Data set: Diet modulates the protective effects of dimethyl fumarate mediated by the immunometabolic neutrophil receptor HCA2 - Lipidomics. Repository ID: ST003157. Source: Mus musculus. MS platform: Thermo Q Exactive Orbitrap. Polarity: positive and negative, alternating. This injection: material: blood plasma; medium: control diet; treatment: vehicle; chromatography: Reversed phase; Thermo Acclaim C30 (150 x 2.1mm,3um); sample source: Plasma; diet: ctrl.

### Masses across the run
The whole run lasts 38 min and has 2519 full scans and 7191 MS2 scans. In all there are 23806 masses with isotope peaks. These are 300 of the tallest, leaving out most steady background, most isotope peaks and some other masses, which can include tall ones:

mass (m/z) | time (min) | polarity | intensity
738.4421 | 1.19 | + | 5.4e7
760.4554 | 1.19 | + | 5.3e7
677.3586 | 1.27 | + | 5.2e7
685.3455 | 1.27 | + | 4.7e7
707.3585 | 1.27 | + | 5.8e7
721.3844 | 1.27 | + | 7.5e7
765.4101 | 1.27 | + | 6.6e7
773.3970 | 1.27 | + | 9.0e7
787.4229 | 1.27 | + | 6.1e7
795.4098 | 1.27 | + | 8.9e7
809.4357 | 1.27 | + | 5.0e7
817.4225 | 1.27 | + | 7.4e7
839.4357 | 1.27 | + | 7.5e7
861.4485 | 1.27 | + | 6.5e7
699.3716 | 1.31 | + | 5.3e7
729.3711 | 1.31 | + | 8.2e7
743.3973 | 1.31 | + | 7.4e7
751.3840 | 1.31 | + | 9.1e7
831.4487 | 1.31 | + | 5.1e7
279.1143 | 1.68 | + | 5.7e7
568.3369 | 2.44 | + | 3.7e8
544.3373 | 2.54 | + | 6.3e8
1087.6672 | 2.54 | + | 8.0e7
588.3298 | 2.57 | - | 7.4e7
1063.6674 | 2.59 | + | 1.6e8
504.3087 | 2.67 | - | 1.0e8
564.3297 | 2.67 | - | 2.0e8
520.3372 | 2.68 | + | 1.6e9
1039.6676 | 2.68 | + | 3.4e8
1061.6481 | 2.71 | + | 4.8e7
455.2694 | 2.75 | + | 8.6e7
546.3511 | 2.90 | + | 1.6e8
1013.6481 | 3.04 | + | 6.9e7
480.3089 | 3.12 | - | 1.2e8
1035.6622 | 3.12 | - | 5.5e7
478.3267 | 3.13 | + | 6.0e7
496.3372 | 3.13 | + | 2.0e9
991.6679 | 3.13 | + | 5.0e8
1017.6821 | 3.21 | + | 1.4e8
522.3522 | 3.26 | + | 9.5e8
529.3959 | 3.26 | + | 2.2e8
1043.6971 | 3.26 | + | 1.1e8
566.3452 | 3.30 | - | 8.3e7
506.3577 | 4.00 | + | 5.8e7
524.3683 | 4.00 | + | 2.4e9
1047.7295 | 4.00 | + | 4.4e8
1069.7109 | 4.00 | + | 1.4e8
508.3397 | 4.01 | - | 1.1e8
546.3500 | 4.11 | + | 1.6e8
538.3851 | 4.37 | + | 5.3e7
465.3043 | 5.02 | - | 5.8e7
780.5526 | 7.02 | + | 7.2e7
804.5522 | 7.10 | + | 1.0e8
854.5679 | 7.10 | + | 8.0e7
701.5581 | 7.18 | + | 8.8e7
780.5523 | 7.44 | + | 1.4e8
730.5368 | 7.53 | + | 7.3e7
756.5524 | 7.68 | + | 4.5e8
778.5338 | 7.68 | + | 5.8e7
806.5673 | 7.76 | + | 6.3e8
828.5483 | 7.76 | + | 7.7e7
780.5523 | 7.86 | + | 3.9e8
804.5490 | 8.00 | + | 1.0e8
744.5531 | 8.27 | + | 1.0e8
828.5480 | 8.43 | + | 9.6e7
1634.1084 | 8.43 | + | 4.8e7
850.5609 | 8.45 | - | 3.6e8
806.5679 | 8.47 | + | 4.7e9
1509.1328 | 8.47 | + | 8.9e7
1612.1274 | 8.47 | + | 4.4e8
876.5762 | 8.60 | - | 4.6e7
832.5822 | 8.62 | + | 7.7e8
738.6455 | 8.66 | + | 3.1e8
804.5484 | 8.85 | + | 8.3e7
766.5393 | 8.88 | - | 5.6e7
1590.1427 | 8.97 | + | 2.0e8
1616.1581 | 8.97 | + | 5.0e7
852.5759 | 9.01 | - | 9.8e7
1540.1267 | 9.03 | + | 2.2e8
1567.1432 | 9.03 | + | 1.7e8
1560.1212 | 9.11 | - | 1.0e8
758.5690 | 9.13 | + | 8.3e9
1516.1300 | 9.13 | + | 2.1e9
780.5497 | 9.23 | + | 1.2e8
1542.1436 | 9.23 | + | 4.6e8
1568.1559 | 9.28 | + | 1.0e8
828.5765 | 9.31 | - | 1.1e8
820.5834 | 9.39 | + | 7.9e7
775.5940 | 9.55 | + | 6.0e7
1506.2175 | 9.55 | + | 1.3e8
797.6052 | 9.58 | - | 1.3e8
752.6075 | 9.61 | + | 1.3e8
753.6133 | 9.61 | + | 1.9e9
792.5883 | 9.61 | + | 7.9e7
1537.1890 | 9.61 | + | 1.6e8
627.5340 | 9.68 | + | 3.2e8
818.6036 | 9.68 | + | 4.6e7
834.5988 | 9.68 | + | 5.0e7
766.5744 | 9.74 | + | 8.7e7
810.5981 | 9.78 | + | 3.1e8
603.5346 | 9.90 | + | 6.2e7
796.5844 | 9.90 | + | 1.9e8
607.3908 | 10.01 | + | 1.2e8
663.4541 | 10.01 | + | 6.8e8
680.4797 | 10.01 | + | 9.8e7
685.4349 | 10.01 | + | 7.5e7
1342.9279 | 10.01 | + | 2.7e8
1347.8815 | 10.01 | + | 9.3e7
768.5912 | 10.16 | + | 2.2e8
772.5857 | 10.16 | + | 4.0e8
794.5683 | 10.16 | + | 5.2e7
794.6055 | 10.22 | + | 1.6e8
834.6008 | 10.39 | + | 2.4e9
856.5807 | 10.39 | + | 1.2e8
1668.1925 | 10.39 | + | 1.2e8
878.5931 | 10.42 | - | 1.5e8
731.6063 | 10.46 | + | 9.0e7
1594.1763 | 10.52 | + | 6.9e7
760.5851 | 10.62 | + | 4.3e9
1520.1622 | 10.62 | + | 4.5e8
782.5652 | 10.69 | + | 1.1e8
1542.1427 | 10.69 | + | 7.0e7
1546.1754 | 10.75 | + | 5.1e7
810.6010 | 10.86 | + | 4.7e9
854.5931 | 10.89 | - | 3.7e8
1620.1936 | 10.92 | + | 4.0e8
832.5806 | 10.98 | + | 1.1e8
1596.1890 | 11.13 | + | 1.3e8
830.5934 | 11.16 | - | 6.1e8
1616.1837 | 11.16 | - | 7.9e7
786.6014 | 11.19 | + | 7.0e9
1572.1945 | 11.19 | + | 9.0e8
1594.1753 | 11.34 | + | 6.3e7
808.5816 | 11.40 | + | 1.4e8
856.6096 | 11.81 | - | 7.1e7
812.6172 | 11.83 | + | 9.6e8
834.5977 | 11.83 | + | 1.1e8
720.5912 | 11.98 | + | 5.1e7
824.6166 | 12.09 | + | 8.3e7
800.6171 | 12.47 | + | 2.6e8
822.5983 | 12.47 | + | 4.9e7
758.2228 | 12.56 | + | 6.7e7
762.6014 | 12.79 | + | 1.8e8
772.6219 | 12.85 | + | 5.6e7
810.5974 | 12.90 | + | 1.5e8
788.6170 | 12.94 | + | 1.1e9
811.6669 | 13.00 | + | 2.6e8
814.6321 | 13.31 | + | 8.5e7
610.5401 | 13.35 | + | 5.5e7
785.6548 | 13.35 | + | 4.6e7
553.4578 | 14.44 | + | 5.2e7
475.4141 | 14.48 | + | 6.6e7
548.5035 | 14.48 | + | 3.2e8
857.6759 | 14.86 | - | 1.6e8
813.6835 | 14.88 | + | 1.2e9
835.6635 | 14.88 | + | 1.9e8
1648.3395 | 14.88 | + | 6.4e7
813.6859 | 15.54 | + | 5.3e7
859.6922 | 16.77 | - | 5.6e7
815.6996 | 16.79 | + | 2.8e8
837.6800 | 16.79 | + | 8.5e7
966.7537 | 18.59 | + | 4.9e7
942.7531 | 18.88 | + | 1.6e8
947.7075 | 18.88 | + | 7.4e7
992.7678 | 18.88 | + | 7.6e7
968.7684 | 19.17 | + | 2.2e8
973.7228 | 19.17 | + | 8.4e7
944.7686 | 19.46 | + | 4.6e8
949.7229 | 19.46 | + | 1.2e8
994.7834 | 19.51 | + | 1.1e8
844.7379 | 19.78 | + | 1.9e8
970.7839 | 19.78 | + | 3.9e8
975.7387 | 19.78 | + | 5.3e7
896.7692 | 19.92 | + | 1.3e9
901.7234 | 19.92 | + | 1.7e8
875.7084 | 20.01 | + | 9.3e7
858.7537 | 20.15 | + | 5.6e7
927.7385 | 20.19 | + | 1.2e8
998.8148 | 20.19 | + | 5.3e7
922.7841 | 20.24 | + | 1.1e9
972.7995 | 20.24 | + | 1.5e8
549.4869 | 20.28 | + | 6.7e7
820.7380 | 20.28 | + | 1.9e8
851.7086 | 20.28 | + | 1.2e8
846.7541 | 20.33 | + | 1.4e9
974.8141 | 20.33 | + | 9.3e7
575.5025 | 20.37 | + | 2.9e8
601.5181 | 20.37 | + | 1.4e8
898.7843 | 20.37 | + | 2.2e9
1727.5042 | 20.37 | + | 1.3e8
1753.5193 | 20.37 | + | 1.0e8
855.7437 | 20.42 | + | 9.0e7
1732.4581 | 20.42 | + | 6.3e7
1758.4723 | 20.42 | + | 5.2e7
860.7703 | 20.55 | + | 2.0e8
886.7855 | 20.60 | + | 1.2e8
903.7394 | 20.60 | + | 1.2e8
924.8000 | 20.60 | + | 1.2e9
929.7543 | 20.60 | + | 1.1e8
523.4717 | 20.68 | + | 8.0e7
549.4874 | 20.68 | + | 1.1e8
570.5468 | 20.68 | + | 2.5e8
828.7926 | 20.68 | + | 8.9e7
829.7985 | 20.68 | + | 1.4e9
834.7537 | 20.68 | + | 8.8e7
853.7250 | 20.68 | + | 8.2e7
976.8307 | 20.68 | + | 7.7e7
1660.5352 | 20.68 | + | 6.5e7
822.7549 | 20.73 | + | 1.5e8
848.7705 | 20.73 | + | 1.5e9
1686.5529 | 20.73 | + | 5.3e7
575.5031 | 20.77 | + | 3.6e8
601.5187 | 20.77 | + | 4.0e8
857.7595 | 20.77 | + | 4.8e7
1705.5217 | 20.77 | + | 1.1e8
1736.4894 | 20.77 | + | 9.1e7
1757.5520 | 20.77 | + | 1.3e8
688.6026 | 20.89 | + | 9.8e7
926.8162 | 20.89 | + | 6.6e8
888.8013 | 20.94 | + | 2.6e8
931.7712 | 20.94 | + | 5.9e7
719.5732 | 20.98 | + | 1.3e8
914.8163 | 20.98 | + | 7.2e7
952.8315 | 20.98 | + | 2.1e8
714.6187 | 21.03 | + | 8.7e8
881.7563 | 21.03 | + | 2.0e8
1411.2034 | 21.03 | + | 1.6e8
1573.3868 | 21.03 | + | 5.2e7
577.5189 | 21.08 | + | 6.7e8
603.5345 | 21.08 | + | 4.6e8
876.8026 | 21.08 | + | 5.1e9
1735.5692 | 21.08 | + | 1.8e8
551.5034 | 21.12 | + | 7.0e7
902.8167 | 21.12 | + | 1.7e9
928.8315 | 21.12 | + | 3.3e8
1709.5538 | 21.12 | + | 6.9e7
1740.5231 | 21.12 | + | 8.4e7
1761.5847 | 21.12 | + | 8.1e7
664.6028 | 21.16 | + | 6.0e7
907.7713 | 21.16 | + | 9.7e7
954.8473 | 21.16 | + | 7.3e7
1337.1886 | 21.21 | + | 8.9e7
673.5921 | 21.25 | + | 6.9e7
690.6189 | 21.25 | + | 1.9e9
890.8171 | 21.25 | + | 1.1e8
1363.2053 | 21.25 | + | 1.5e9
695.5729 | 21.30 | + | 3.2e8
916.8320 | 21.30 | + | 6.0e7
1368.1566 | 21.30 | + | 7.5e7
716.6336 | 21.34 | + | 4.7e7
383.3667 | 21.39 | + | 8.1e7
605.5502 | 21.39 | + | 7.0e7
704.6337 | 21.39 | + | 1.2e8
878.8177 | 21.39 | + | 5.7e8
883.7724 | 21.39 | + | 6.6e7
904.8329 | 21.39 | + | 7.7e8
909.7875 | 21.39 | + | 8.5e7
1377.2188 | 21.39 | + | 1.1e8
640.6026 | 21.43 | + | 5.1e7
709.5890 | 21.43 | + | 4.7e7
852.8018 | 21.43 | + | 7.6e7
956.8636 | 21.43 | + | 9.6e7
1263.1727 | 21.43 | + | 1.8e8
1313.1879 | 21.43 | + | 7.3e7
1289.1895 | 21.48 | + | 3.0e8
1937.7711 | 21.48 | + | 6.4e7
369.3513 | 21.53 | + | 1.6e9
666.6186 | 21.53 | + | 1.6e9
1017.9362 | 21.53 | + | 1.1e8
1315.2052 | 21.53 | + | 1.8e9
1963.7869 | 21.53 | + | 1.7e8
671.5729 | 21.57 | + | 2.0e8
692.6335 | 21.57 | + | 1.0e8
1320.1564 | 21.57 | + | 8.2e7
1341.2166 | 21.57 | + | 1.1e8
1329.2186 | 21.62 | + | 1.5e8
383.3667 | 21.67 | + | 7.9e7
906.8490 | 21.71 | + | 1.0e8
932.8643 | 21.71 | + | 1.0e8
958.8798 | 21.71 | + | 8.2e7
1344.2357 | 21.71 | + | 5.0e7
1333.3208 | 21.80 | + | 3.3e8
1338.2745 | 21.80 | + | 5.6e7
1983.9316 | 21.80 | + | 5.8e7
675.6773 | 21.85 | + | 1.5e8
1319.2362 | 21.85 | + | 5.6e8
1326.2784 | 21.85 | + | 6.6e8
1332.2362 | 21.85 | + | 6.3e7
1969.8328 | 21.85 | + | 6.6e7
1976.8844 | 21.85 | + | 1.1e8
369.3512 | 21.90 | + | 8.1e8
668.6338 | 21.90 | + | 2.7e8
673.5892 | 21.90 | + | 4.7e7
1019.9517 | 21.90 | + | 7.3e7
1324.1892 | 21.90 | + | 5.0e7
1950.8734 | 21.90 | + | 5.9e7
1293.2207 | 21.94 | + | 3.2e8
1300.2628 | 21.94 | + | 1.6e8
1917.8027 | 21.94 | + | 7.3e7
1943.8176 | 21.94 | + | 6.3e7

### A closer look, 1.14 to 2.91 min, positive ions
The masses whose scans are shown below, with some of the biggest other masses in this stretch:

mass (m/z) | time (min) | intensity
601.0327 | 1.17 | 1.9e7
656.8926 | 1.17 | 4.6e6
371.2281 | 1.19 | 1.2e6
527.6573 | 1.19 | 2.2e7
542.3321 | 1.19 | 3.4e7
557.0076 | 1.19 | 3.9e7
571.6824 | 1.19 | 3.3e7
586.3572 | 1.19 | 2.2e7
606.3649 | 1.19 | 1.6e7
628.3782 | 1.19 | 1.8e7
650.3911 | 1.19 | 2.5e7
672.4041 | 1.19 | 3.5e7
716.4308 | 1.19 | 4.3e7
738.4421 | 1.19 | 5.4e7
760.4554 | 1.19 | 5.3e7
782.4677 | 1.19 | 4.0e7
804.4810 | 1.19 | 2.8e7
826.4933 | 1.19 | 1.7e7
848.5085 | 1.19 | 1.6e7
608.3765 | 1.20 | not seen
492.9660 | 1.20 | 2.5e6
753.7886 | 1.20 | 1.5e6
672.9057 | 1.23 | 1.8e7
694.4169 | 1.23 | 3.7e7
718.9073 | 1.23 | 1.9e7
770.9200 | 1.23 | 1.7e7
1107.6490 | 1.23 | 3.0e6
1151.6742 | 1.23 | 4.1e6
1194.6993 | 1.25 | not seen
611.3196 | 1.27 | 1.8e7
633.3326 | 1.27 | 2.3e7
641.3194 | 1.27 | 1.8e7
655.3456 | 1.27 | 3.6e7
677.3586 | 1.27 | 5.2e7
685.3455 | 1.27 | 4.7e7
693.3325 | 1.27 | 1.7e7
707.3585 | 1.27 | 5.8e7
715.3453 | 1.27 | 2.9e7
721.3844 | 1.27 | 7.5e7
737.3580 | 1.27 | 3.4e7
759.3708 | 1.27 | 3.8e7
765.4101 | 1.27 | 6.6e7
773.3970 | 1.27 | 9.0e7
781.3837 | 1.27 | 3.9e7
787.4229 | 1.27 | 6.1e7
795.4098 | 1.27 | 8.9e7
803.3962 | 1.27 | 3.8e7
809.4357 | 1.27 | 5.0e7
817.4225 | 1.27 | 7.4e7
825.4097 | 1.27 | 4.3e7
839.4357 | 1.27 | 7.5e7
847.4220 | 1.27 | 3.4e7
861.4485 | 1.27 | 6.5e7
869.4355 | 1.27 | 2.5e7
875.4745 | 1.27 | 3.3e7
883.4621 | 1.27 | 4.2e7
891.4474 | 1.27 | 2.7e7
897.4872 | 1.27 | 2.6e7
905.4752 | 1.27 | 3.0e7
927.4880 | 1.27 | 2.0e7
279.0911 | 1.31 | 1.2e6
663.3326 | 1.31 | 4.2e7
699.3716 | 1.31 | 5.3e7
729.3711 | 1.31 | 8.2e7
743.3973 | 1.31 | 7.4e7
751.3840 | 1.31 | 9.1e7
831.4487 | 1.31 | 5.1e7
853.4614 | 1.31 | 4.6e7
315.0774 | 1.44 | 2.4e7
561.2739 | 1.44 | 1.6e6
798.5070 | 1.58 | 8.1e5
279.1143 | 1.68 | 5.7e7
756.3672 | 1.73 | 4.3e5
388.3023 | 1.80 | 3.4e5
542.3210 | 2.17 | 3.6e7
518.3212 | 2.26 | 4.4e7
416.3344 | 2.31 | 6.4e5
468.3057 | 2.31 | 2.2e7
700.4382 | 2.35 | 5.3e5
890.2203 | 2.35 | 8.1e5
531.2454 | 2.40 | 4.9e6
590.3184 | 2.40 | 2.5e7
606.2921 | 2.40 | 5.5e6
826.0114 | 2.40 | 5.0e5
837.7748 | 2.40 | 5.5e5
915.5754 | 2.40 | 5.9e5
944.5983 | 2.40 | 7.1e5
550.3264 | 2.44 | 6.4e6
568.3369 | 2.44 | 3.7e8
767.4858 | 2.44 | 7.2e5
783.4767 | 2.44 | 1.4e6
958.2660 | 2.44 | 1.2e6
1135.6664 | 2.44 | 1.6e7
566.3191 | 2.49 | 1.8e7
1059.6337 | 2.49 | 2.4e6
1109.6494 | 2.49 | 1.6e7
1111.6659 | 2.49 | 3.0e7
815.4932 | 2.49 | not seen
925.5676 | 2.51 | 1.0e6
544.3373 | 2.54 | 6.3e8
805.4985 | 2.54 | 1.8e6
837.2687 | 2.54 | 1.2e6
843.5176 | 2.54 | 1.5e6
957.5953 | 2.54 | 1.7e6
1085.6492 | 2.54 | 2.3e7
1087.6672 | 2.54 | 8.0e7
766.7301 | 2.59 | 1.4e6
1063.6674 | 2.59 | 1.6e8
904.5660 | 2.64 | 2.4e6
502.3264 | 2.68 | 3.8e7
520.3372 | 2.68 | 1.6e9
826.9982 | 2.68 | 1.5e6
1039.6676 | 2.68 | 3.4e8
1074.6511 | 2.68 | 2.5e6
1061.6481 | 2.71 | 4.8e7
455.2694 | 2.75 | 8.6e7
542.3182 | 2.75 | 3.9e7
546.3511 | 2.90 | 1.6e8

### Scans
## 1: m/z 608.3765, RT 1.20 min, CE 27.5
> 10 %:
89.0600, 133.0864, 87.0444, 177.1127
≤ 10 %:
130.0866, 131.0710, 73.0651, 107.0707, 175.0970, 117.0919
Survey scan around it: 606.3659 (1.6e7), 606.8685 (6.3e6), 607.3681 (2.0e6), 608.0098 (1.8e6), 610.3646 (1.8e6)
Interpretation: Candidate ion formulas, none certain: C33H54NO9+, score 0.15. Small ions: 89.0600 C4H9O2+, 87.0444 C4H7O2+. Possible markers: 89.0600 (polyethylene glycol unit).

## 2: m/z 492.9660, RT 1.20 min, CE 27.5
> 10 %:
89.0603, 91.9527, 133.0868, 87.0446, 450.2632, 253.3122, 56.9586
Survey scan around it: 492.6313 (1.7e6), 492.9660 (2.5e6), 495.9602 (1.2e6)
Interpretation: Small ions: 89.0603 C4H9O2+, 87.0446 C4H7O2+. Possible markers: 89.0603 (polyethylene glycol unit).

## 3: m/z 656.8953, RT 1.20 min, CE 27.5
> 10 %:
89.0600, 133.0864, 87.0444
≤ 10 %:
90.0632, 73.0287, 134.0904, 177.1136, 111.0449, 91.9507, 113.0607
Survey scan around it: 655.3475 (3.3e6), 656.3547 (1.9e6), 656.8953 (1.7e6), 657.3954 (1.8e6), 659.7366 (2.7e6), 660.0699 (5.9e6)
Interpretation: Small ions: 113.0607 C6H9O2+, 89.0600 C4H9O2+, 87.0444 C4H7O2+, 73.0287 C3H5O2+. Possible markers: 89.0600 (polyethylene glycol unit).

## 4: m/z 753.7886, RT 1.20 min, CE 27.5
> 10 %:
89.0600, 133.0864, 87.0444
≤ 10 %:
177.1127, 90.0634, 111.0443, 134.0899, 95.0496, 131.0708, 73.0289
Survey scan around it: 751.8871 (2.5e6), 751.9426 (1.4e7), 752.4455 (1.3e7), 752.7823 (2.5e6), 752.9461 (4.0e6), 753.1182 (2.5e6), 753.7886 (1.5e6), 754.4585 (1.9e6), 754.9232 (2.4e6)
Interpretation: Small ions: 89.0600 C4H9O2+, 87.0444 C4H7O2+, 73.0289 C3H5O2+. Possible markers: 89.0600 (polyethylene glycol unit).

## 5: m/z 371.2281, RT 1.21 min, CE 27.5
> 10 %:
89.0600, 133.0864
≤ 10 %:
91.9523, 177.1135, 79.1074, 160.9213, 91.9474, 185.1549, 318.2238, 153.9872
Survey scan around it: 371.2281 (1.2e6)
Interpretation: [M+H]+ of C16H34O9, probably Octaethylene glycol, OCCOCCOCCOCCOCCOCCOCCOCCO. Confidence 0.89. Likely class: Organooxygen compounds.
Structure candidates for C16H34O9 [M+H]+, most likely first: Octaethylene glycol, OCCOCCOCCOCCOCCOCCOCCOCCO, p=0.89; something else, p=0.11
Peaks: 185.1549 C11H21O2+; 177.1135 C8H17O4+ (piece *CCOCCOCCOCCO); 133.0864 C6H13O3+ (piece *CCOCCOCCO); 89.0600 C4H9O2+ (piece *CCOCCO)

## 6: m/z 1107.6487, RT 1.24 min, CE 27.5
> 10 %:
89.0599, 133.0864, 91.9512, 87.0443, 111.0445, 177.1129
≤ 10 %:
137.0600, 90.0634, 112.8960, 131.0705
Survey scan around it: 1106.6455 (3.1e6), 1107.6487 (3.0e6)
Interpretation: Small ions: 89.0599 C4H9O2+, 87.0443 C4H7O2+. Possible markers: 89.0599 (polyethylene glycol unit).

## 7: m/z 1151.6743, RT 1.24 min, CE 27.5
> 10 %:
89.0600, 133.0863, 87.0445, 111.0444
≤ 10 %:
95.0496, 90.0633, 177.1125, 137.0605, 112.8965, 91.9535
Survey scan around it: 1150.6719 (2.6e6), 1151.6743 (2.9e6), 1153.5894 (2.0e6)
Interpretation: Small ions: 89.0600 C4H9O2+, 87.0445 C4H7O2+. Possible markers: 89.0600 (polyethylene glycol unit).

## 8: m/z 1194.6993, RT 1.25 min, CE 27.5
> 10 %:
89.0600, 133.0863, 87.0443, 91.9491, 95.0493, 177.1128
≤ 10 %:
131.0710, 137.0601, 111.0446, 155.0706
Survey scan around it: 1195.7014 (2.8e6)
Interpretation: Small ions: 89.0600 C4H9O2+, 87.0443 C4H7O2+. Possible markers: 89.0600 (polyethylene glycol unit).

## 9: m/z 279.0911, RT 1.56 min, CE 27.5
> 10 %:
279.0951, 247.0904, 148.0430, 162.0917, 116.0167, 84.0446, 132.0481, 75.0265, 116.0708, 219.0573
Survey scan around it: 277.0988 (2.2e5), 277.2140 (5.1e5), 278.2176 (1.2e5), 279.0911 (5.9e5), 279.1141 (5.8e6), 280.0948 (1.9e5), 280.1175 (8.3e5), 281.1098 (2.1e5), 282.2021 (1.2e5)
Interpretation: Small ions: 84.0446 C4H6NO+. Possible markers: 84.0446 (glutamate or glutamine fragment). The spectrum may be mixed.

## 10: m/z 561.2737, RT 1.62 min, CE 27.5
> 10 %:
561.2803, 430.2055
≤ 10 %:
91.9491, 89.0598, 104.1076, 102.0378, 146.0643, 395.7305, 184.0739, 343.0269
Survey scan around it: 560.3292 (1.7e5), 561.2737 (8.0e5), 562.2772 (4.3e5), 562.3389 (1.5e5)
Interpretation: Small ions: 104.1076 C5H14NO+, 89.0598 C4H9O2+. Possible markers: 104.1076 (choline), 89.0598 (polyethylene glycol unit).

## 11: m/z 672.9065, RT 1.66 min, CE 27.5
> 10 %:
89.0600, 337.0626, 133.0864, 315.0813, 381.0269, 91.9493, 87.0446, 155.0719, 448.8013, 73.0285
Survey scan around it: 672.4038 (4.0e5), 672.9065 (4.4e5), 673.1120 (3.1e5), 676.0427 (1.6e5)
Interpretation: Small ions: 89.0600 C4H9O2+, 87.0446 C4H7O2+, 73.0285 C3H5O2+. Possible markers: 89.0600 (polyethylene glycol unit).

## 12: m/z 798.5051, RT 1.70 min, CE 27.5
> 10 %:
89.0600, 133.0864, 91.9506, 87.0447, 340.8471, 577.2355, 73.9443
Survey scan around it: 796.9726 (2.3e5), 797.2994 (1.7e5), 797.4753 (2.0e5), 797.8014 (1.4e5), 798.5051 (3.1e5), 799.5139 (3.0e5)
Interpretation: Small ions: 89.0600 C4H9O2+, 87.0447 C4H7O2+. Possible markers: 89.0600 (polyethylene glycol unit).

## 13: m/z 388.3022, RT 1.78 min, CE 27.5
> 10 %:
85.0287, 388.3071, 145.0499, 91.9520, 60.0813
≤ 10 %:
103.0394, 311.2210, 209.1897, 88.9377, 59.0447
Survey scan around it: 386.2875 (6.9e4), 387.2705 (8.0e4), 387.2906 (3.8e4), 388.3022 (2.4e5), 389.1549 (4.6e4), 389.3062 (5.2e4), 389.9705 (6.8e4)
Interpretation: Likely the lipid CAR 14:0;O (C21H41NO5, [M+H]+). Confidence 0.72.
Peaks: 388.3071 precursor; 311.2210 C18H31O4+; 145.0499 C6H9O4+; 103.0394 C4H7O3+; 85.0287 C4H5O2+; 60.0813 C3H10N+

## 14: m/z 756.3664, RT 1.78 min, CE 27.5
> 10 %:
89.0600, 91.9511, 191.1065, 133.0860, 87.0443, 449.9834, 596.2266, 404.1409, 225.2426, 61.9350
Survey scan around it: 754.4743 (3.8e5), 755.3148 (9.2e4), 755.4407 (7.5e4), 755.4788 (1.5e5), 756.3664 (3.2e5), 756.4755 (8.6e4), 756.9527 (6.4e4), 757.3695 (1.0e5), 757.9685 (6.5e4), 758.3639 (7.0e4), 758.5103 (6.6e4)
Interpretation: Small ions: 89.0600 C4H9O2+, 87.0443 C4H7O2+. Possible markers: 89.0600 (polyethylene glycol unit).

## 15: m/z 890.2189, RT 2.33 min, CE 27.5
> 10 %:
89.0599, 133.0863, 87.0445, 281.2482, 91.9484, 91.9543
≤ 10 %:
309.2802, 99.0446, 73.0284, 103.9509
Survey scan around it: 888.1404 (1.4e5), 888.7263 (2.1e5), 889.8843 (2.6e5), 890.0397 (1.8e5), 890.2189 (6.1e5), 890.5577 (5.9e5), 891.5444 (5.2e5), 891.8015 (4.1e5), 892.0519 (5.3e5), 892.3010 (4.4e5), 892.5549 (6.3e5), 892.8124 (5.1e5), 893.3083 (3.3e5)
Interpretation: Small ions: 89.0599 C4H9O2+, 87.0445 C4H7O2+, 73.0284 C3H5O2+. Possible markers: 89.0599 (polyethylene glycol unit). The spectrum may be mixed.

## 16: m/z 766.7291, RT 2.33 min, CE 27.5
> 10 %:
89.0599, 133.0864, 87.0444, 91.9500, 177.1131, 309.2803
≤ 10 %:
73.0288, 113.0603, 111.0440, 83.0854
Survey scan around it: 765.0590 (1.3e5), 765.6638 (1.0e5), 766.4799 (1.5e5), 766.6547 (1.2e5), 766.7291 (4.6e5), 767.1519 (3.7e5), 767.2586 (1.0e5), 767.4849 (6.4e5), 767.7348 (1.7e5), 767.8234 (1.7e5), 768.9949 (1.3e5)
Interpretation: Small ions: 89.0599 C4H9O2+, 87.0444 C4H7O2+, 83.0854 C6H11+, 73.0288 C3H5O2+. Possible markers: 89.0599 (polyethylene glycol unit). The spectrum may be mixed.

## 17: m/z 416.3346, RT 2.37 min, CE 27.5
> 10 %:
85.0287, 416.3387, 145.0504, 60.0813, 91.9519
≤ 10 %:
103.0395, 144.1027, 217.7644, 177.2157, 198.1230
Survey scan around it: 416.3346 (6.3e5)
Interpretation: CAR 16:0;O, C23H45NO5, [M+H]+; acylcarnitine by its class-specific fragments.
Peaks: 416.3387 precursor; 145.0504 C6H9O4+; 144.1027 C7H14NO2+; 103.0395 C4H7O3+; 85.0287 C4H5O2+; 60.0813 C3H10N+

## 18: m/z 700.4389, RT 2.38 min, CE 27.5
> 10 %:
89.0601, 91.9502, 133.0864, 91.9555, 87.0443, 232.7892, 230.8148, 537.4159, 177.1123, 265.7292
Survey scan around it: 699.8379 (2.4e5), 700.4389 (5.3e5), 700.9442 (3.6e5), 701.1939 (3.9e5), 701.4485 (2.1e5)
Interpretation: Small ions: 89.0601 C4H9O2+, 87.0443 C4H7O2+. Possible markers: 89.0601 (polyethylene glycol unit).

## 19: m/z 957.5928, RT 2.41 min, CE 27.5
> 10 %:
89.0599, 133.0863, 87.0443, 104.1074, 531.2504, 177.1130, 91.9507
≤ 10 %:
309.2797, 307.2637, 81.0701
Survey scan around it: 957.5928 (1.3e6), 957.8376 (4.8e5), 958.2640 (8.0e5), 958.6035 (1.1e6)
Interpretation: Ion formula C44H92N2NaO14P2+; adduct and structure open. This scan alone may not settle the call. Confidence 0.96.
Peaks: 177.1130 C8H17O4+; 133.0863 C6H13O3+; 104.1074 C5H14NO+; 89.0599 C4H9O2+; 87.0443 C4H7O2+; 81.0701 C6H9+

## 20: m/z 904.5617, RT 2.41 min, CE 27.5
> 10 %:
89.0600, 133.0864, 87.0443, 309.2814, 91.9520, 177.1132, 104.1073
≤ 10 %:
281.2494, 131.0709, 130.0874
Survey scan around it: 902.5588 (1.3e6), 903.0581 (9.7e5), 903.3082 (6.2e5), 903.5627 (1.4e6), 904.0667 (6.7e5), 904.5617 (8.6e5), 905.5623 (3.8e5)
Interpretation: Small ions: 130.0874 C6H12NO2+, 104.1073 C5H14NO+, 89.0600 C4H9O2+, 87.0443 C4H7O2+. Possible markers: 89.0600 (polyethylene glycol unit).

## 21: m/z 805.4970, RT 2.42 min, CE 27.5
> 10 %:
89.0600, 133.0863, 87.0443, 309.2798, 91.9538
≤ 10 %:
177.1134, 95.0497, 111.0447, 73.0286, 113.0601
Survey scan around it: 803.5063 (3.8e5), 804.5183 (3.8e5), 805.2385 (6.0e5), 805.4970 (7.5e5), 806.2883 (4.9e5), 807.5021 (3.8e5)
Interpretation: Small ions: 89.0600 C4H9O2+, 87.0443 C4H7O2+, 73.0286 C3H5O2+. Possible markers: 89.0600 (polyethylene glycol unit).

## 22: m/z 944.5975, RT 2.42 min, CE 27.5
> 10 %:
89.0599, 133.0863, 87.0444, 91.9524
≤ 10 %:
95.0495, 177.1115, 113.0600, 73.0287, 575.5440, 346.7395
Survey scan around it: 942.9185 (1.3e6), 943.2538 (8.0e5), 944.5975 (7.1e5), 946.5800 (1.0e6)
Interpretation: Tentative composition C42H90NO21+. Confidence 0.61.
Peaks: 177.1115 C8H17O4+; 133.0863 C6H13O3+; 113.0600 C6H9O2+; 95.0495 C6H7O+; 89.0599 C4H9O2+; 87.0444 C4H7O2+; 73.0287 C3H5O2+

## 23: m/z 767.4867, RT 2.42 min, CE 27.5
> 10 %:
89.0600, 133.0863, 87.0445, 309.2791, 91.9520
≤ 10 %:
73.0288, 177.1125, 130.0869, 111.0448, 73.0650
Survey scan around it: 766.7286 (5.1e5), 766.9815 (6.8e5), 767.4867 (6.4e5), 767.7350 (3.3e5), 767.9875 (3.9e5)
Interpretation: Small ions: 89.0600 C4H9O2+, 87.0445 C4H7O2+, 73.0288 C3H5O2+. Possible markers: 89.0600 (polyethylene glycol unit).

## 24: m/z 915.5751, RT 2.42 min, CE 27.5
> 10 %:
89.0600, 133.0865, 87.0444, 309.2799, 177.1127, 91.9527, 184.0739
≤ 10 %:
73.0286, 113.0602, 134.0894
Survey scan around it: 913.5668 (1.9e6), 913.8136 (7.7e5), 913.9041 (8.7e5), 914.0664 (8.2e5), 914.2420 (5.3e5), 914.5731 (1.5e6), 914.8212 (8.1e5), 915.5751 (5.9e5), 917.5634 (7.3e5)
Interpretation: Small ions: 89.0600 C4H9O2+, 87.0444 C4H7O2+, 73.0286 C3H5O2+. Possible markers: 89.0600 (polyethylene glycol unit).

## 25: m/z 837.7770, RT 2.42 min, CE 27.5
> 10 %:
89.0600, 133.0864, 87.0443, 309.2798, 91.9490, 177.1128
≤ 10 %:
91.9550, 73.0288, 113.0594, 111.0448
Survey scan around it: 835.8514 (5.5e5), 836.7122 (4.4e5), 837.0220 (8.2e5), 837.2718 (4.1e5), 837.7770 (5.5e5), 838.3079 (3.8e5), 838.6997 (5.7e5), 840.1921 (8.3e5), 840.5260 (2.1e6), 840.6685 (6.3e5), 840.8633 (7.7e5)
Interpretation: Small ions: 89.0600 C4H9O2+, 87.0443 C4H7O2+, 73.0288 C3H5O2+. Possible markers: 89.0600 (polyethylene glycol unit).

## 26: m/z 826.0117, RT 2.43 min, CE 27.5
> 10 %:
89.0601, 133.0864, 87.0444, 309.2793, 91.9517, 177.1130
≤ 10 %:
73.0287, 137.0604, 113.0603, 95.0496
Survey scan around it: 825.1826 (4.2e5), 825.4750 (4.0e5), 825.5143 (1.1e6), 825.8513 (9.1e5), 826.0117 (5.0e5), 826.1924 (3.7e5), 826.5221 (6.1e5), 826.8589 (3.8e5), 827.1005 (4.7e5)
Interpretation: Small ions: 89.0601 C4H9O2+, 87.0444 C4H7O2+, 73.0287 C3H5O2+. Possible markers: 89.0601 (polyethylene glycol unit). The spectrum may be mixed.

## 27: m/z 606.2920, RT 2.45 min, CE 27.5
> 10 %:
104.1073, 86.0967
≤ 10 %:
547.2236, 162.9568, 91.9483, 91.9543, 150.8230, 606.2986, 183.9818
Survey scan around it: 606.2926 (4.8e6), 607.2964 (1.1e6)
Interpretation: Tentative composition C30H50KNO7P+. This ion alone may not settle the call. Confidence 0.55.
Peaks: 606.2986 precursor; 547.2236 C27H41KO7P+ (loss of C3H9N); 162.9568 C2H5KO4P+; 104.1073 C5H14NO+; 86.0967 C5H12N+

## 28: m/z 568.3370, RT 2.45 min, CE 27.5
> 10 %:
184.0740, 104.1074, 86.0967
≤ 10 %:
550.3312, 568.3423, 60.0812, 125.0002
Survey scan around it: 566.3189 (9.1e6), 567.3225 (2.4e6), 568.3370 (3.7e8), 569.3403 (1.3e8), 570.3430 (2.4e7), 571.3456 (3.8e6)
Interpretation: Elutes with scan 27, and the two masses fit one molecule, C30H50NO7P, as [M+K]+ there and [M+H]+ here. lysophosphatidylcholine; LPC 22:6; C30H50NO7P; [M+H]+. Double-bond position and branching are not determined.
Peaks: 568.3423 precursor; 184.0740 C5H15NO4P+; 104.1074 C5H14NO+; 86.0967 C5H12N+

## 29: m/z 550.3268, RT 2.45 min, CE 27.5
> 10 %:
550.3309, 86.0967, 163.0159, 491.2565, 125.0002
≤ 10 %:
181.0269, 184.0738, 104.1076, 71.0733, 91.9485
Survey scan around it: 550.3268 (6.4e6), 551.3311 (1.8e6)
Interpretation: Elutes with scan 28, and together they fit one molecule, C30H50NO7P, as [M+H]+ there and [M+H-H2O]+ here. So this ion is probably C30H49NO6P+.
Structure candidates for C30H49NO6P [M]+, most likely first: CCC=CCC=CCC=CCC=CCC=CCC=CCCC(=O)OCC1COP(=O)(OCC[N+](C)(C)C)O1 (in silico), p=0.09; something else, p=0.91
Peaks: 550.3309 precursor; 491.2565 C27H40O6P+ (loss of C3H9N); 184.0738 C5H15NO4P+; 181.0269 C5H10O5P+; 163.0159 C5H8O4P+; 125.0002 C2H6O4P+; 104.1076 C5H14NO+; 86.0967 C5H12N+

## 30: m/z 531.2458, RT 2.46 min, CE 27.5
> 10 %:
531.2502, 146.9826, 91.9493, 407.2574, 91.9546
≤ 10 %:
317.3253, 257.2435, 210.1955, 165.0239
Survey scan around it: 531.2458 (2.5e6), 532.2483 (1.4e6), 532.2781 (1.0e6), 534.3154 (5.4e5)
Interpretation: Tentative composition C27H41NaO7P+. This ion alone may not settle the call. Confidence 0.83.
Peaks: 531.2502 precursor; 407.2574 C25H36NaO3+ (loss of C2H5O4P); 146.9826 C2H5NaO4P+

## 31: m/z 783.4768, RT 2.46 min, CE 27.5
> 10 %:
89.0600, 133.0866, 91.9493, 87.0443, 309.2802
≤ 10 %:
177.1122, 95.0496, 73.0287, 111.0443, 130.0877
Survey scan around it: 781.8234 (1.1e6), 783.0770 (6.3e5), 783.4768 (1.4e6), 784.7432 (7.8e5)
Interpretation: Small ions: 130.0877 C6H12NO2+, 89.0600 C4H9O2+, 87.0443 C4H7O2+, 73.0287 C3H5O2+. Possible markers: 89.0600 (polyethylene glycol unit).

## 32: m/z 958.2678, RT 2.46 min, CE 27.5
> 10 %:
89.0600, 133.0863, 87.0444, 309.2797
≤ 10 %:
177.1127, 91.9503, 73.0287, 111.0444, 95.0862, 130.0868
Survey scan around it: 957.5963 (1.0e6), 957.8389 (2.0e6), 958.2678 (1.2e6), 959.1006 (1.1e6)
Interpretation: Small ions: 95.0862 C7H11+, 89.0600 C4H9O2+, 87.0444 C4H7O2+, 73.0287 C3H5O2+. Possible markers: 89.0600 (polyethylene glycol unit). The spectrum may be mixed.

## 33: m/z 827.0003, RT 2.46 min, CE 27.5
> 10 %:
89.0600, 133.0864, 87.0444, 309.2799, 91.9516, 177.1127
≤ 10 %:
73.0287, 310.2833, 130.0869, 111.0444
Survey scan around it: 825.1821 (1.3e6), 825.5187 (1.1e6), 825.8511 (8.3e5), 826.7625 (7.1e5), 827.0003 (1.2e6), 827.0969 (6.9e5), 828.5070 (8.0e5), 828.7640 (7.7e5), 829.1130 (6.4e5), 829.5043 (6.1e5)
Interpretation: Small ions: 89.0600 C4H9O2+, 87.0444 C4H7O2+, 73.0287 C3H5O2+. Possible markers: 89.0600 (polyethylene glycol unit). The spectrum may be mixed.

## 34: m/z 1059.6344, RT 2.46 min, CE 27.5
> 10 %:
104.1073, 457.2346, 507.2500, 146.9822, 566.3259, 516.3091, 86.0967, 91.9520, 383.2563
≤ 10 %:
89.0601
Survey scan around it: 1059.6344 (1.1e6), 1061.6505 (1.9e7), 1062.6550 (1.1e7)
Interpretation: Tentative composition C54H97N2O14P2+. This ion alone may not settle the call. Confidence 0.55.
Peaks: 104.1073 C5H14NO+; 86.0967 C5H12N+

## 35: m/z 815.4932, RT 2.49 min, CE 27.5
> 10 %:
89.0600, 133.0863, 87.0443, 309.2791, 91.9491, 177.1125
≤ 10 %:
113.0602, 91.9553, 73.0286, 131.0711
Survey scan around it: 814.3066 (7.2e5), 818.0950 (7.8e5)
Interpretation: Small ions: 89.0600 C4H9O2+, 87.0443 C4H7O2+, 73.0286 C3H5O2+. Possible markers: 89.0600 (polyethylene glycol unit).

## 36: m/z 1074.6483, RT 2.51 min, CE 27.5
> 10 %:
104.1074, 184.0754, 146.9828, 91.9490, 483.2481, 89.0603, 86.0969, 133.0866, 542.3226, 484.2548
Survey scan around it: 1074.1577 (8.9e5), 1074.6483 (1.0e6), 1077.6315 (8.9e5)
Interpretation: Small ions: 104.1074 C5H14NO+, 89.0603 C4H9O2+, 86.0969 C5H12N+. Possible markers: 104.1074 (choline), 89.0603 (polyethylene glycol unit).

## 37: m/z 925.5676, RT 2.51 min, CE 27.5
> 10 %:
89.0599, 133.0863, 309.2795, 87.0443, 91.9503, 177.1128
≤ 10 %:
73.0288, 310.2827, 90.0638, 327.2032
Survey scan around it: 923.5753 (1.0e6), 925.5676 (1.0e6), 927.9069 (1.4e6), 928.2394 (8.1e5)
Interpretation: Small ions: 89.0599 C4H9O2+, 87.0443 C4H7O2+, 73.0288 C3H5O2+. Possible markers: 89.0599 (polyethylene glycol unit).

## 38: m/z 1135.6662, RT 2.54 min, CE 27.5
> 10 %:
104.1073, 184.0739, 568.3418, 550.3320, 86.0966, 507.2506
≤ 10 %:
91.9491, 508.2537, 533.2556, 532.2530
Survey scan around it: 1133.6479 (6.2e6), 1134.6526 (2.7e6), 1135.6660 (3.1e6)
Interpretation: Comes out with scan 28, and together they fit one molecule, C30H50NO7P, as [M+H]+ there and [2M+H]+ here. The ion is then C60H101N2O14P2+.
Peaks: 184.0739 C5H15NO4P+; 104.1073 C5H14NO+; 86.0966 C5H12N+

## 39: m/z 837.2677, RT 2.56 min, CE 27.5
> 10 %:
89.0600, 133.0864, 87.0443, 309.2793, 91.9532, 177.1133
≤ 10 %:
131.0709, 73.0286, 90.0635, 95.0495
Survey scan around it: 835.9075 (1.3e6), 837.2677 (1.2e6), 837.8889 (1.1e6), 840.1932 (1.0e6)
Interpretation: Small ions: 89.0600 C4H9O2+, 87.0443 C4H7O2+, 73.0286 C3H5O2+. Possible markers: 89.0600 (polyethylene glycol unit).

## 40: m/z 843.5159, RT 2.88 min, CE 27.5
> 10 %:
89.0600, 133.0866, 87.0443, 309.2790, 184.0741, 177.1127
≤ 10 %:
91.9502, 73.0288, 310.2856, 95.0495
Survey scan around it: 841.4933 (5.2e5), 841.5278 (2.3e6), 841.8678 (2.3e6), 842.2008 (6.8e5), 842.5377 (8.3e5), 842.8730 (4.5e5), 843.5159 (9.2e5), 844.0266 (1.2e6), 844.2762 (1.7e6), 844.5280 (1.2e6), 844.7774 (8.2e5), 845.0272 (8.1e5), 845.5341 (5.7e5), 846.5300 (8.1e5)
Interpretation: Small ions: 89.0600 C4H9O2+, 87.0443 C4H7O2+, 73.0288 C3H5O2+. Possible markers: 89.0600 (polyethylene glycol unit).

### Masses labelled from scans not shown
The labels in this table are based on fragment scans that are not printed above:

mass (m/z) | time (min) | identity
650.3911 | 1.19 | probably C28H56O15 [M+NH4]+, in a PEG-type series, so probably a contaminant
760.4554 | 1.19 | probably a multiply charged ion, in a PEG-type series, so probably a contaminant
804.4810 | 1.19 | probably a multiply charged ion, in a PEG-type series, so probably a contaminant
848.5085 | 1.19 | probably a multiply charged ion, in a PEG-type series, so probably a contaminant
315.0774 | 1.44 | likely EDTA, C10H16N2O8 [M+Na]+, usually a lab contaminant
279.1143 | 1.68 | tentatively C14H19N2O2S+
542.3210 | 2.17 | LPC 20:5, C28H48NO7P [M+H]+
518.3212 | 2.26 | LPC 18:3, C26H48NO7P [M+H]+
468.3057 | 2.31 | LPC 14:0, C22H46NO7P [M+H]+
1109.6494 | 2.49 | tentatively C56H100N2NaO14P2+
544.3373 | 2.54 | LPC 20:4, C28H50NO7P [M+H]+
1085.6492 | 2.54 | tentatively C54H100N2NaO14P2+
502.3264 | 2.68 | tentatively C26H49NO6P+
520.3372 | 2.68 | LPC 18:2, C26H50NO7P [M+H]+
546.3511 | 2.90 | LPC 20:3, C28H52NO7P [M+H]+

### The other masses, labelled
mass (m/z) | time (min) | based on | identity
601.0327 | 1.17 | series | likely a PEG-type polymer or detergent, one of a series 44.026 Da apart in neutral mass
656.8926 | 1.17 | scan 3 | unassigned
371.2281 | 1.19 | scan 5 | likely Octaethylene glycol, C16H34O9 [M+H]+, usually a lab contaminant
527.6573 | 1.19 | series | likely a PEG-type polymer or detergent, one of a series 44.026 Da apart in neutral mass
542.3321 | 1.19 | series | likely a PEG-type polymer or detergent, one of a series 44.026 Da apart in neutral mass
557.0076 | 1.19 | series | likely a PEG-type polymer or detergent, one of a series 44.026 Da apart in neutral mass
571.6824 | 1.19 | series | likely a PEG-type polymer or detergent, one of a series 44.026 Da apart in neutral mass
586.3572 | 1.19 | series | likely a PEG-type polymer or detergent, one of a series 44.026 Da apart in neutral mass
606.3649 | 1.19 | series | likely a PEG-type polymer or detergent, one of a series 44.026 Da apart in neutral mass
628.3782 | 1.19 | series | likely a PEG-type polymer or detergent, one of a series 44.026 Da apart in neutral mass
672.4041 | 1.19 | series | likely a PEG-type polymer or detergent, one of a series 44.026 Da apart in neutral mass
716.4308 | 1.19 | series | likely a PEG-type polymer or detergent, one of a series 44.026 Da apart in neutral mass
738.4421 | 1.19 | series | likely a PEG-type polymer or detergent, one of a series 44.026 Da apart in neutral mass
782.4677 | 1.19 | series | likely a PEG-type polymer or detergent, one of a series 44.026 Da apart in neutral mass
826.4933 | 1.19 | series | likely a PEG-type polymer or detergent, one of a series 44.026 Da apart in neutral mass
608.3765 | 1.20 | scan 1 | unassigned
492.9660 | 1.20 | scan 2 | unassigned
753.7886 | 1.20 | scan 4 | unassigned
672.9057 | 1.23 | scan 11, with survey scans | probably an isotope peak of 672.4041
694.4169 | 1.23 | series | likely a PEG-type polymer or detergent, one of a series 44.026 Da apart in neutral mass
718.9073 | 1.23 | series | likely a PEG-type polymer or detergent, one of a series 44.026 Da apart in neutral mass
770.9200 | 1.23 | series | likely a PEG-type polymer or detergent, one of a series 44.026 Da apart in neutral mass
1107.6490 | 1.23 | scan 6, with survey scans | probably an isotope peak of 1106.6466
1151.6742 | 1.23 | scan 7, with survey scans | probably an isotope peak of 1150.6703
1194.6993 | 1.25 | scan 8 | unassigned
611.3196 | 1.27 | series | likely a PEG-type polymer or detergent, one of a series 44.026 Da apart in neutral mass
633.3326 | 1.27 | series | likely a PEG-type polymer or detergent, one of a series 44.026 Da apart in neutral mass
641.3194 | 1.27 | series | likely a PEG-type polymer or detergent, one of a series 44.026 Da apart in neutral mass
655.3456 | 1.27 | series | likely a PEG-type polymer or detergent, one of a series 44.026 Da apart in neutral mass
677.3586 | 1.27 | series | likely a PEG-type polymer or detergent, one of a series 44.026 Da apart in neutral mass
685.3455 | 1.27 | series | likely a PEG-type polymer or detergent, one of a series 44.026 Da apart in neutral mass
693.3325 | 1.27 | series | likely a PEG-type polymer or detergent, one of a series 44.026 Da apart in neutral mass
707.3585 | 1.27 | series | likely a PEG-type polymer or detergent, one of a series 44.026 Da apart in neutral mass
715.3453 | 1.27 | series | likely a PEG-type polymer or detergent, one of a series 44.026 Da apart in neutral mass
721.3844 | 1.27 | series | likely a PEG-type polymer or detergent, one of a series 44.026 Da apart in neutral mass
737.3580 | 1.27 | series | likely a PEG-type polymer or detergent, one of a series 44.026 Da apart in neutral mass
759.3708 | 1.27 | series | likely a PEG-type polymer or detergent, one of a series 44.026 Da apart in neutral mass
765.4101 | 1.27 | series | likely a PEG-type polymer or detergent, one of a series 44.026 Da apart in neutral mass
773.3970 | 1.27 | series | likely a PEG-type polymer or detergent, one of a series 44.026 Da apart in neutral mass
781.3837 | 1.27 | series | likely a PEG-type polymer or detergent, one of a series 44.026 Da apart in neutral mass
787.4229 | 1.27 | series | likely a PEG-type polymer or detergent, one of a series 44.026 Da apart in neutral mass
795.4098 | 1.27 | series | likely a PEG-type polymer or detergent, one of a series 44.026 Da apart in neutral mass
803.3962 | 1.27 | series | likely a PEG-type polymer or detergent, one of a series 44.026 Da apart in neutral mass
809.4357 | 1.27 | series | likely a PEG-type polymer or detergent, one of a series 44.026 Da apart in neutral mass
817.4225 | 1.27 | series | likely a PEG-type polymer or detergent, one of a series 44.026 Da apart in neutral mass
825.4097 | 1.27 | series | likely a PEG-type polymer or detergent, one of a series 44.026 Da apart in neutral mass
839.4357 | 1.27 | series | likely a PEG-type polymer or detergent, one of a series 44.026 Da apart in neutral mass
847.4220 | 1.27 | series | likely a PEG-type polymer or detergent, one of a series 44.026 Da apart in neutral mass
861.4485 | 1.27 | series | likely a PEG-type polymer or detergent, one of a series 44.026 Da apart in neutral mass
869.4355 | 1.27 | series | likely a PEG-type polymer or detergent, one of a series 44.026 Da apart in neutral mass
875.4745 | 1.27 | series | likely a PEG-type polymer or detergent, one of a series 44.026 Da apart in neutral mass
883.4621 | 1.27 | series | likely a PEG-type polymer or detergent, one of a series 44.026 Da apart in neutral mass
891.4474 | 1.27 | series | likely a PEG-type polymer or detergent, one of a series 44.026 Da apart in neutral mass
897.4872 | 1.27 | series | likely a PEG-type polymer or detergent, one of a series 44.026 Da apart in neutral mass
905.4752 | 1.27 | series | likely a PEG-type polymer or detergent, one of a series 44.026 Da apart in neutral mass
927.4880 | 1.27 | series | likely a PEG-type polymer or detergent, one of a series 44.026 Da apart in neutral mass
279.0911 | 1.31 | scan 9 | unassigned
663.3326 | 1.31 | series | likely a PEG-type polymer or detergent, one of a series 44.026 Da apart in neutral mass
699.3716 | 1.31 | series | likely a PEG-type polymer or detergent, one of a series 44.026 Da apart in neutral mass
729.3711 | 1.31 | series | likely a PEG-type polymer or detergent, one of a series 44.026 Da apart in neutral mass
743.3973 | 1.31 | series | likely a PEG-type polymer or detergent, one of a series 44.026 Da apart in neutral mass
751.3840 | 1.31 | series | likely a PEG-type polymer or detergent, one of a series 44.026 Da apart in neutral mass
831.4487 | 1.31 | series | likely a PEG-type polymer or detergent, one of a series 44.026 Da apart in neutral mass
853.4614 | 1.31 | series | likely a PEG-type polymer or detergent, one of a series 44.026 Da apart in neutral mass
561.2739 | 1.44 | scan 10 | unassigned
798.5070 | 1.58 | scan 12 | unassigned
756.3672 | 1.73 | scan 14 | unassigned
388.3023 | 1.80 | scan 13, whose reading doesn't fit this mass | unassigned
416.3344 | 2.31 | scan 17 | CAR 16:0;O, C23H45NO5 [M+H]+
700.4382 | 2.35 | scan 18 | unassigned
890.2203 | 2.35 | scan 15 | unassigned
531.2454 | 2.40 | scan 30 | tentatively C27H41NaO7P+
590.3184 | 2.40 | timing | probably [M+Na]+ of the molecule that gives 568.3369 (LPC 22:6)
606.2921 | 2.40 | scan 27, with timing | probably [M+K]+ of the molecule that gives 568.3369 (LPC 22:6)
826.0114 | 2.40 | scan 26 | unassigned
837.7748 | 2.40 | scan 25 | unassigned
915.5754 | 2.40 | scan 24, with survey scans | probably an isotope peak of 915.0720
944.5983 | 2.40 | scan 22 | tentatively C42H90NO21+
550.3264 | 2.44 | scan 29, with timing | probably [M+H-H2O]+ of the molecule that gives 568.3369 (LPC 22:6)
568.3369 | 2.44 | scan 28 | LPC 22:6, C30H50NO7P [M+H]+
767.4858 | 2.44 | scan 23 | unassigned
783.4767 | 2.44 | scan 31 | unassigned
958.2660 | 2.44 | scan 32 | unassigned
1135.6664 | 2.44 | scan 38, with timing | probably [2M+H]+ of the molecule that gives 568.3369 (LPC 22:6)
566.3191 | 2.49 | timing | probably [M+Na]+ of the molecule that gives 544.3373 (LPC 20:4)
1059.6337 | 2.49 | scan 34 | tentatively C54H97N2O14P2+
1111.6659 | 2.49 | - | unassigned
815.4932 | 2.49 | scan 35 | unassigned
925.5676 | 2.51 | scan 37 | unassigned
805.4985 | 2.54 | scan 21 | unassigned
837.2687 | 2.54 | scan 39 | unassigned
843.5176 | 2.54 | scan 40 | unassigned
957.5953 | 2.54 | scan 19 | probably C44H92N2NaO14P2+
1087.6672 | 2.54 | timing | probably [2M+H]+ of the molecule that gives 544.3373 (LPC 20:4)
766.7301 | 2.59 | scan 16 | unassigned
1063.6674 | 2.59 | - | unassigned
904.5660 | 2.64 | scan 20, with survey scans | probably an isotope peak of 904.0650
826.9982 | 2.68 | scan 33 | unassigned
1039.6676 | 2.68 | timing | probably [2M+H]+ of the molecule that gives 520.3372 (LPC 18:2)
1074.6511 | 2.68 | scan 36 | unassigned
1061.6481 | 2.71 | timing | probably [2M+Na]+ of the molecule that gives 520.3372 (LPC 18:2)
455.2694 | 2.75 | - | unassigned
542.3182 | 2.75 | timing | probably [M+Na]+ of the molecule that gives 520.3372 (LPC 18:2)

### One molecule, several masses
- At 2.44 min, 5 masses probably come from one molecule, LPC 22:6 (C30H50NO7P): 568.3369 [M+H]+, 590.3184 [M+Na]+, 606.2921 [M+K]+, 550.3264 [M+H-H2O]+ and 1135.6664 [2M+H]+.
- At 2.54 min, 3 masses probably come from one molecule, LPC 20:4 (C28H50NO7P): 544.3373 [M+H]+, 566.3191 [M+Na]+ and 1087.6672 [2M+H]+.
- At 2.68 min, 4 masses probably come from one molecule, LPC 18:2 (C26H50NO7P): 520.3372 [M+H]+, 542.3182 [M+Na]+, 1039.6676 [2M+H]+ and 1061.6481 [2M+Na]+.